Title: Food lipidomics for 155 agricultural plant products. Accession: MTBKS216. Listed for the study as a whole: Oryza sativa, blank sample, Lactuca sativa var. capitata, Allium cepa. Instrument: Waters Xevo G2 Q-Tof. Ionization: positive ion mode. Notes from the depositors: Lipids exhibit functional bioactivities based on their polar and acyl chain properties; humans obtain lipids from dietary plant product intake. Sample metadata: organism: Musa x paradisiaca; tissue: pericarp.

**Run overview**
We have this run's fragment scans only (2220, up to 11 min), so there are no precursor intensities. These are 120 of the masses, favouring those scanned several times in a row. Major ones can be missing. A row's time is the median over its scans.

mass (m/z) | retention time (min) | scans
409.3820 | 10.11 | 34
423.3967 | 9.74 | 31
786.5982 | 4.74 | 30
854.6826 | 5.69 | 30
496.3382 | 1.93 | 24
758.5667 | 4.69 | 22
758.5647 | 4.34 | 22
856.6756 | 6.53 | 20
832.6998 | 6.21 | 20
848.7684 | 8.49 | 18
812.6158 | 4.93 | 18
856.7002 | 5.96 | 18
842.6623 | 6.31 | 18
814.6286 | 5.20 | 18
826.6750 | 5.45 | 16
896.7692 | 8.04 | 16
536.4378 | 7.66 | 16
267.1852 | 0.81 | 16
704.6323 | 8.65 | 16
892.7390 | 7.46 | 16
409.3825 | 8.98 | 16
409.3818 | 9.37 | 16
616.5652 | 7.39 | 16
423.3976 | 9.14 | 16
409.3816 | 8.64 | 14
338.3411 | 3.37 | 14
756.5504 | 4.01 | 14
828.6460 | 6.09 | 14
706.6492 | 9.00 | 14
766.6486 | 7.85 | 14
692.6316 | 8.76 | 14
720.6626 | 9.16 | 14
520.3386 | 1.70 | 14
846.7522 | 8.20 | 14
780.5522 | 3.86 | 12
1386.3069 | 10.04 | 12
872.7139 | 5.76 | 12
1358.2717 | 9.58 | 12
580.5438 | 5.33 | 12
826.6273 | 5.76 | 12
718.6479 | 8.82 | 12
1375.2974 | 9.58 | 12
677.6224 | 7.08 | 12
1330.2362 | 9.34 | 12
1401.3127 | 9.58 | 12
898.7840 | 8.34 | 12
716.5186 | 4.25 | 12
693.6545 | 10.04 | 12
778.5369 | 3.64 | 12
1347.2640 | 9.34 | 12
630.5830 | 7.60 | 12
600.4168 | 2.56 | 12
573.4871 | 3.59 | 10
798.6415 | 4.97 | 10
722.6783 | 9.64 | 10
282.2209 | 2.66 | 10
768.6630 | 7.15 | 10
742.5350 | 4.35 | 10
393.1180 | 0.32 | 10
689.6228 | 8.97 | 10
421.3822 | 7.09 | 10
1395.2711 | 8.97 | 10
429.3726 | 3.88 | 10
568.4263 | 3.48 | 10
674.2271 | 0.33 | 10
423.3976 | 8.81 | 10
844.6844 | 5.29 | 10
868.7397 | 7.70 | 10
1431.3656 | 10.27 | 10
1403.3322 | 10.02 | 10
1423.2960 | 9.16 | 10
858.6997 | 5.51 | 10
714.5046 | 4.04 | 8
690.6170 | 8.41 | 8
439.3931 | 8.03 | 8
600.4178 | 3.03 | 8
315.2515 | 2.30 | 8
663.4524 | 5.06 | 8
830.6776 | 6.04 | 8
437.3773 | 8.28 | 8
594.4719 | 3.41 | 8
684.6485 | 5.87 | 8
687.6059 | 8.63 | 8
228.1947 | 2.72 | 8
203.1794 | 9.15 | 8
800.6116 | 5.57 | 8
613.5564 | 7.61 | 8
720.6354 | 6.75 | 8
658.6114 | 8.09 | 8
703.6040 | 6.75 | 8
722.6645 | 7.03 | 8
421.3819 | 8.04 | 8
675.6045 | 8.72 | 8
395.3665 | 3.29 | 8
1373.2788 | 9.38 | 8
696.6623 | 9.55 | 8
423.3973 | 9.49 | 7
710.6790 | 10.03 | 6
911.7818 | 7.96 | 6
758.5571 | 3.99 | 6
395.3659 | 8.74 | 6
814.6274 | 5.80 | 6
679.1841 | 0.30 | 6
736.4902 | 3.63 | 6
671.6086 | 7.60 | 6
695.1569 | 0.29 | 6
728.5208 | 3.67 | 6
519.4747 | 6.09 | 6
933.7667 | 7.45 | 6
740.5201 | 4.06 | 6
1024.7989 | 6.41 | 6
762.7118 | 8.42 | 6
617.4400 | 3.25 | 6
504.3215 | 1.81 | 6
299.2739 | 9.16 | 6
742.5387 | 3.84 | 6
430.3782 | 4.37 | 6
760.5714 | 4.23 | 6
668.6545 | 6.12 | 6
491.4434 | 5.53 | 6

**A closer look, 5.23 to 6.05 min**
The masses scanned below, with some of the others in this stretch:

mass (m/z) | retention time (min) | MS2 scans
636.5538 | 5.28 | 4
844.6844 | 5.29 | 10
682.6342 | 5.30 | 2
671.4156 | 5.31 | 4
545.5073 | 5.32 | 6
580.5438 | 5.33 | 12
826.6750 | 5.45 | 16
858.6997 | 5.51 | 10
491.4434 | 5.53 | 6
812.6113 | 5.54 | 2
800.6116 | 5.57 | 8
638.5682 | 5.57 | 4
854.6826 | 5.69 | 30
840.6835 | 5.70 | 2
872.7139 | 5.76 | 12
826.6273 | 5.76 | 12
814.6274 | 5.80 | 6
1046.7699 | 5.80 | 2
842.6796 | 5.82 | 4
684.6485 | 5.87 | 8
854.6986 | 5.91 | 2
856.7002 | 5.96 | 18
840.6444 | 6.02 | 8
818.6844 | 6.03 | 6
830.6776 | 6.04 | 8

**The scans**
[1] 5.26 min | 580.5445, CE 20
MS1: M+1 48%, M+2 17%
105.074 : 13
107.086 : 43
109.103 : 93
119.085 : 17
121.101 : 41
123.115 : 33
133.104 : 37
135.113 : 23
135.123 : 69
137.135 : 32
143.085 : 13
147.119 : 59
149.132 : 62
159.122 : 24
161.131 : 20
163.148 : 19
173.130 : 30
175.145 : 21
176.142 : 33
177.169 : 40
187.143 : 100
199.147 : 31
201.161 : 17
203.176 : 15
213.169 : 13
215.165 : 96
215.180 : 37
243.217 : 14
Best ion formula, uncertain: C40H70NO+. Some main peaks are unassigned, so the spectrum may be mixed.

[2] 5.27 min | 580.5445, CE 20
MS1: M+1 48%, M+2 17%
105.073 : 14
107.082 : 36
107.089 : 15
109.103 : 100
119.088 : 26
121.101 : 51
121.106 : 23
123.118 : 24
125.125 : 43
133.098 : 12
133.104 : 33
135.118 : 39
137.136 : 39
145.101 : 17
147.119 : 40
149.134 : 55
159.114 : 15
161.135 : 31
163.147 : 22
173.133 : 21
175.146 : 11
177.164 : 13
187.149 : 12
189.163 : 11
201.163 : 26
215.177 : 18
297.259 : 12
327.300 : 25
Best ion formula, uncertain: C40H70NO+. Some main peaks are unassigned, so the spectrum may be mixed.

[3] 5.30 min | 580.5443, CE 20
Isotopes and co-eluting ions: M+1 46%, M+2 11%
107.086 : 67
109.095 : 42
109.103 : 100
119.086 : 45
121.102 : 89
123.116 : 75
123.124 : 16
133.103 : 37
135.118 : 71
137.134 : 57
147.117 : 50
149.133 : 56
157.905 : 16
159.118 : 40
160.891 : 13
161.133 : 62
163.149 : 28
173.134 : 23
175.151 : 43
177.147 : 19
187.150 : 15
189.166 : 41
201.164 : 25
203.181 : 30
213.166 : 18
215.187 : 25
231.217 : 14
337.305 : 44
Best ion formula, uncertain: C40H70NO+. (p = 0.58).
Peak formulas, by exact mass:
  107.086 C8H11+
  119.086 C9H11+
  123.116 C9H15+
  135.118 C10H15+
  137.134 C10H17+
  147.117 C11H15+
  149.133 C11H17+
  159.118 C12H15+
  161.133 C12H17+
  163.149 C12H19+
  173.134 C13H17+
  201.164 C15H21+
  203.181 C15H23+

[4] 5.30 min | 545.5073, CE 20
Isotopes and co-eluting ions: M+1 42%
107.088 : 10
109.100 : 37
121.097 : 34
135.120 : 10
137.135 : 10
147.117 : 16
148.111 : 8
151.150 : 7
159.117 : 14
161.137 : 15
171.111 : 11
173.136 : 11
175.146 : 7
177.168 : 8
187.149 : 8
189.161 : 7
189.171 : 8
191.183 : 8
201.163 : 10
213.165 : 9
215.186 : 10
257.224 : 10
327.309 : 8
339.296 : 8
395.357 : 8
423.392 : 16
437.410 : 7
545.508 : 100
Best ion formula, uncertain: C40H65+.

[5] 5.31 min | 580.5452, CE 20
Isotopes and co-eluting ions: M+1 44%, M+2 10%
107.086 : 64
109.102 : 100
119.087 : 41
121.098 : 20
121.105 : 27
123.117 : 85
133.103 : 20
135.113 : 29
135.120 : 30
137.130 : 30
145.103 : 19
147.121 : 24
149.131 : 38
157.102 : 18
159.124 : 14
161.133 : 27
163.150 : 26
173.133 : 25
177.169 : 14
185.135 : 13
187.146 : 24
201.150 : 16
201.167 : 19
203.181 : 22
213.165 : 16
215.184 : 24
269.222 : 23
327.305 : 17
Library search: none. Formula candidates: C40H70NO+, score 0.41. Fragments with one fitting formula: 173.133 C13H17+, 161.133 C12H17+, 157.102 C12H13+, 123.117 C9H15+, 109.102 C8H13+, 107.086 C8H11+.

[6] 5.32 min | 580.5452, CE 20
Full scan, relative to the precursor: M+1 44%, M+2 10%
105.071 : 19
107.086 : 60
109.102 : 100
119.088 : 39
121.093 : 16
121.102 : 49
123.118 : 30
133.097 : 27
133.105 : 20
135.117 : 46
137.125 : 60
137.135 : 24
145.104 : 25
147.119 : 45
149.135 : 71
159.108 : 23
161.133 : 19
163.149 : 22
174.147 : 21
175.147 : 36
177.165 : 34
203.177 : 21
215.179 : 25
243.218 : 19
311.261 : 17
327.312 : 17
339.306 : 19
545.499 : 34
Best ion formula, uncertain: C40H70NO+.

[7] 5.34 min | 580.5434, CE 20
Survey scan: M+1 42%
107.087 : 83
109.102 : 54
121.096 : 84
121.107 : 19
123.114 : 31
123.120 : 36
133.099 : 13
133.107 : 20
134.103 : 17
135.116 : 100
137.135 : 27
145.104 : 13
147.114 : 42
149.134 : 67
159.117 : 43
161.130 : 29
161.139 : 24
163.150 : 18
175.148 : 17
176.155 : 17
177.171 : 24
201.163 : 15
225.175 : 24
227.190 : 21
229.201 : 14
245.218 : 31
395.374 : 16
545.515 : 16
Best ion formula, uncertain: C40H70NO+. Some main peaks are unassigned, so the spectrum may be mixed.

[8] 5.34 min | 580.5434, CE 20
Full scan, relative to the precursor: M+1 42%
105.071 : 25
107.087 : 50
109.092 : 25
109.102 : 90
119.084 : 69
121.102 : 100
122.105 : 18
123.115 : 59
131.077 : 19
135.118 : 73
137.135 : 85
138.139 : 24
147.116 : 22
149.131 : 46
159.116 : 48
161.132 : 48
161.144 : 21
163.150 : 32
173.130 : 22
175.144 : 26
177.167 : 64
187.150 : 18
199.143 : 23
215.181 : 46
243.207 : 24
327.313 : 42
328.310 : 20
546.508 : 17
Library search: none. Formula: undetermined. Fragments with one fitting formula: 161.132 C12H17+, 109.102 C8H13+, 105.071 C8H9+.

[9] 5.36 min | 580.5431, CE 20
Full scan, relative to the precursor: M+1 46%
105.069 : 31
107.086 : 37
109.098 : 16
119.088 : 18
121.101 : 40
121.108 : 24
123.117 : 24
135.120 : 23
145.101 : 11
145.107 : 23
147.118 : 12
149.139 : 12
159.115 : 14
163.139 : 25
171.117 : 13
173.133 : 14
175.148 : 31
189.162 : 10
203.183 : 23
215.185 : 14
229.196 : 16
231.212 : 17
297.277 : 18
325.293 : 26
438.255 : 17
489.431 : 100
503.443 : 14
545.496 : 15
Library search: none. Formula candidates: C40H70NO+, score 0.38. Fragments with one fitting formula: 173.133 C13H17+, 171.117 C13H15+, 149.139 C5H17N4O+, 145.101 C11H13+, 123.117 C9H15+, 107.086 C8H11+, 105.069 C8H9+.

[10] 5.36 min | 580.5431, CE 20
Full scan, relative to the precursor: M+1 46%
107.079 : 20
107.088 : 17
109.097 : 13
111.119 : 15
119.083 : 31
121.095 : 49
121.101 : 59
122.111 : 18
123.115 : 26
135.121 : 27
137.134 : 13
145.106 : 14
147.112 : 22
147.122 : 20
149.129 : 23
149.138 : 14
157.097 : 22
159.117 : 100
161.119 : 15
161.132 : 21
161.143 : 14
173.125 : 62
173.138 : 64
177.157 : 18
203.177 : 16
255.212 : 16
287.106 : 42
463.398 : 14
Best ion formula, uncertain: C40H70NO+. Some main peaks are unassigned, so the spectrum may be mixed.

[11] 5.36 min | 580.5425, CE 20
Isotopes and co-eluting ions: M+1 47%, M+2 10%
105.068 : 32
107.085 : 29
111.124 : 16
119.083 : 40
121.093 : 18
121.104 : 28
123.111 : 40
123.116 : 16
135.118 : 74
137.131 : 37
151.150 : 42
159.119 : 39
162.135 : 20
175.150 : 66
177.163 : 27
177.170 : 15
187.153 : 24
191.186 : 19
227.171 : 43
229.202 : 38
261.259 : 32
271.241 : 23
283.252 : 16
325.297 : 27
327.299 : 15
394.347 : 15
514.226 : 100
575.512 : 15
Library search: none. Formula: undetermined. Fragments with one fitting formula: 107.085 C8H11+.

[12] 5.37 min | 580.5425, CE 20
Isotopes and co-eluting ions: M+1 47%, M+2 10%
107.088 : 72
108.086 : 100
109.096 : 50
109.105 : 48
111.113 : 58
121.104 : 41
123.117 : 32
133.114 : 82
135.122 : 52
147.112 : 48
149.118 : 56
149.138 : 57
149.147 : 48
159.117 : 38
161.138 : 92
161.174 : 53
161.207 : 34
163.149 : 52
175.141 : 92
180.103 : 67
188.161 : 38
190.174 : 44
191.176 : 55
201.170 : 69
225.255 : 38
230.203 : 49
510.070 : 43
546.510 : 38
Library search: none. Formula: undetermined. Fragments with one fitting formula: 163.149 C12H19+, 159.117 C12H15+, 149.118 C7H17O3+, 123.117 C9H15+.

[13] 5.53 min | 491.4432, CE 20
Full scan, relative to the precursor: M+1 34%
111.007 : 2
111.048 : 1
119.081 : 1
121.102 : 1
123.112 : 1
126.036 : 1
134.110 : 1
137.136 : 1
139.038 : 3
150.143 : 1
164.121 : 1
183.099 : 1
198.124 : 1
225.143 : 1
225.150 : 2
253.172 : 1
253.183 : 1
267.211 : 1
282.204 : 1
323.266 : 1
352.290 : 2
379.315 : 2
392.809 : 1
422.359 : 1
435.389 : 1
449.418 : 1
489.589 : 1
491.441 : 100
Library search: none. Formula: undetermined. Fragments with one fitting formula: 119.081 C4H11N2O2+, 111.007 C5H3O3+.

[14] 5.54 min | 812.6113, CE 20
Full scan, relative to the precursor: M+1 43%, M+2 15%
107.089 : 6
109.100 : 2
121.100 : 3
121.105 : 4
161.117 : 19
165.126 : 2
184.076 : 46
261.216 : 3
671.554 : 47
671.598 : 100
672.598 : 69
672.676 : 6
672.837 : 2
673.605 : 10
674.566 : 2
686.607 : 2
Best ion formula, uncertain: C46H87NO8P+. (p = 0.79). Class: Glycerophospholipids.
Peak formulas, by exact mass:
  161.117 C8H17O3+
  184.076 C12H10NO+
  671.554 C43H76O3P+
  671.598 C44H79O4+ loss of C2H8NO4P

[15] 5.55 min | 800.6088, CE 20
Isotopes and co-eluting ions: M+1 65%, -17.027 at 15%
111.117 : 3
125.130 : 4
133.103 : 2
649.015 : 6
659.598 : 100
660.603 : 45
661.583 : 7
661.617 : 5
Lipid PE 40:2 (C45H86NO8P, [M+H]+); chains and positions are not fixed. (p = 0.96).
Peak formulas, by exact mass:
  659.598 C43H79O4+ loss of C2H8NO4P
  661.617 C43H81O4+ loss of C2H6NO4P

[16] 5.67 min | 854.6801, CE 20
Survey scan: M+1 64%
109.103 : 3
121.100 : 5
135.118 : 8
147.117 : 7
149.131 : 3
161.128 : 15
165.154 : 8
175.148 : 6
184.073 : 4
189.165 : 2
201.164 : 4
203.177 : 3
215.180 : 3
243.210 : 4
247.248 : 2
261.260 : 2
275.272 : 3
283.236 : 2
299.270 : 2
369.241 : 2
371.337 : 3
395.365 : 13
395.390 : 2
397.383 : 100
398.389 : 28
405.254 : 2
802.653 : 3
[M+NH4]+ of C53H88O7. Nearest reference: *OCC1OC(OC2CCC3(C)C(=CCC4C3CCC3(C)C(C(C)CCC(CC)C(C)C)CCC43)C2)C(O)C(O)C1O with * = one 18:3 acyl chain; the fit is partial.
Peak formulas, by exact mass:
  135.118 C10H15+
  147.117 C11H15+
  149.131 C11H17+
  175.148 C13H19+
  189.165 C14H21+
  201.164 C15H21+
  215.180 C16H23+
  243.210 C18H27+
  275.272 C20H35+
  369.241 C24H33O3+
  395.365 C29H47+
  397.383 C29H49+

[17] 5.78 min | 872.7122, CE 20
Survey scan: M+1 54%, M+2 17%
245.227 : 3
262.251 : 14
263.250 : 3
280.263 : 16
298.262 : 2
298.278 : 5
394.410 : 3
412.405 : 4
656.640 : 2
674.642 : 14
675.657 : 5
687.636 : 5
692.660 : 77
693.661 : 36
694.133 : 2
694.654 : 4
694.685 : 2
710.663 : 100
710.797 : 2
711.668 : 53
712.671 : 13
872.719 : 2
C50H98NO10+; most likely C50H97NO10 as [M+H]+. No structure assigned. (p = 0.98). Class: Sphingolipids.
Peak formulas, by exact mass:
  280.263 C18H34NO+
  674.642 C44H84NO3+ loss of C6H14O7
  694.654 C47H84NO2+
  710.663 C44H88NO5+ loss of C6H10O5
  711.668 C48H87O3+
  872.719 precursor

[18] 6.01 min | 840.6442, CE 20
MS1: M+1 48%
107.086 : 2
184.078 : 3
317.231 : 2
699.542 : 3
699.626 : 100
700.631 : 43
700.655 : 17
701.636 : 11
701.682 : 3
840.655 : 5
Level 3: PE 43:3 | C48H90NO8P | [M+H]+. Sum composition; the individual chains are not resolved.
Peak formulas, by exact mass:
  699.626 C46H83O4+ loss of C2H8NO4P
  840.655 precursor

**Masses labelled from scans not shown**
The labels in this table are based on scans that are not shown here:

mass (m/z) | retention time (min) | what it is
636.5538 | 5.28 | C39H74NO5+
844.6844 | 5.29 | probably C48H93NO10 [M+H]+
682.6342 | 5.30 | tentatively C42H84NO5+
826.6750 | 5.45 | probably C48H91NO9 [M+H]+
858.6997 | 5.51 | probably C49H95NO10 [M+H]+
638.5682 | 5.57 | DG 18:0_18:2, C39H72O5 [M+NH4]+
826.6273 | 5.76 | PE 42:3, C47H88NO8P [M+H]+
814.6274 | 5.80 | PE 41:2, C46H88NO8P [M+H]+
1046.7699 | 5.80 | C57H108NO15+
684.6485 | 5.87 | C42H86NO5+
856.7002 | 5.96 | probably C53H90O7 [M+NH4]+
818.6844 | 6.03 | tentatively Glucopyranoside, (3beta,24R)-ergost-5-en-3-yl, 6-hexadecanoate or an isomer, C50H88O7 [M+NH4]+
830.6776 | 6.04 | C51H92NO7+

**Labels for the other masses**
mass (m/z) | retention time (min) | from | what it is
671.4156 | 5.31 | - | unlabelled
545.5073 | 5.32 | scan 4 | tentatively C40H65+
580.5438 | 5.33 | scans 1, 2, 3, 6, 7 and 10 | tentatively C40H70NO+ (the spectrum may be mixed)
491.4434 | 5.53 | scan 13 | unlabelled
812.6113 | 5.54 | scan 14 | tentatively C46H87NO8P+
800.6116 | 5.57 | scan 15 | PE 40:2, C45H86NO8P [M+H]+
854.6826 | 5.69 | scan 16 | probably C53H88O7 [M+NH4]+
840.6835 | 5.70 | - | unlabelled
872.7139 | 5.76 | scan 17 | probably C50H97NO10 [M+H]+
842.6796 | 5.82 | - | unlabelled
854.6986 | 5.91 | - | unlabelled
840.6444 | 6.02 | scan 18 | PE 43:3, C48H90NO8P [M+H]+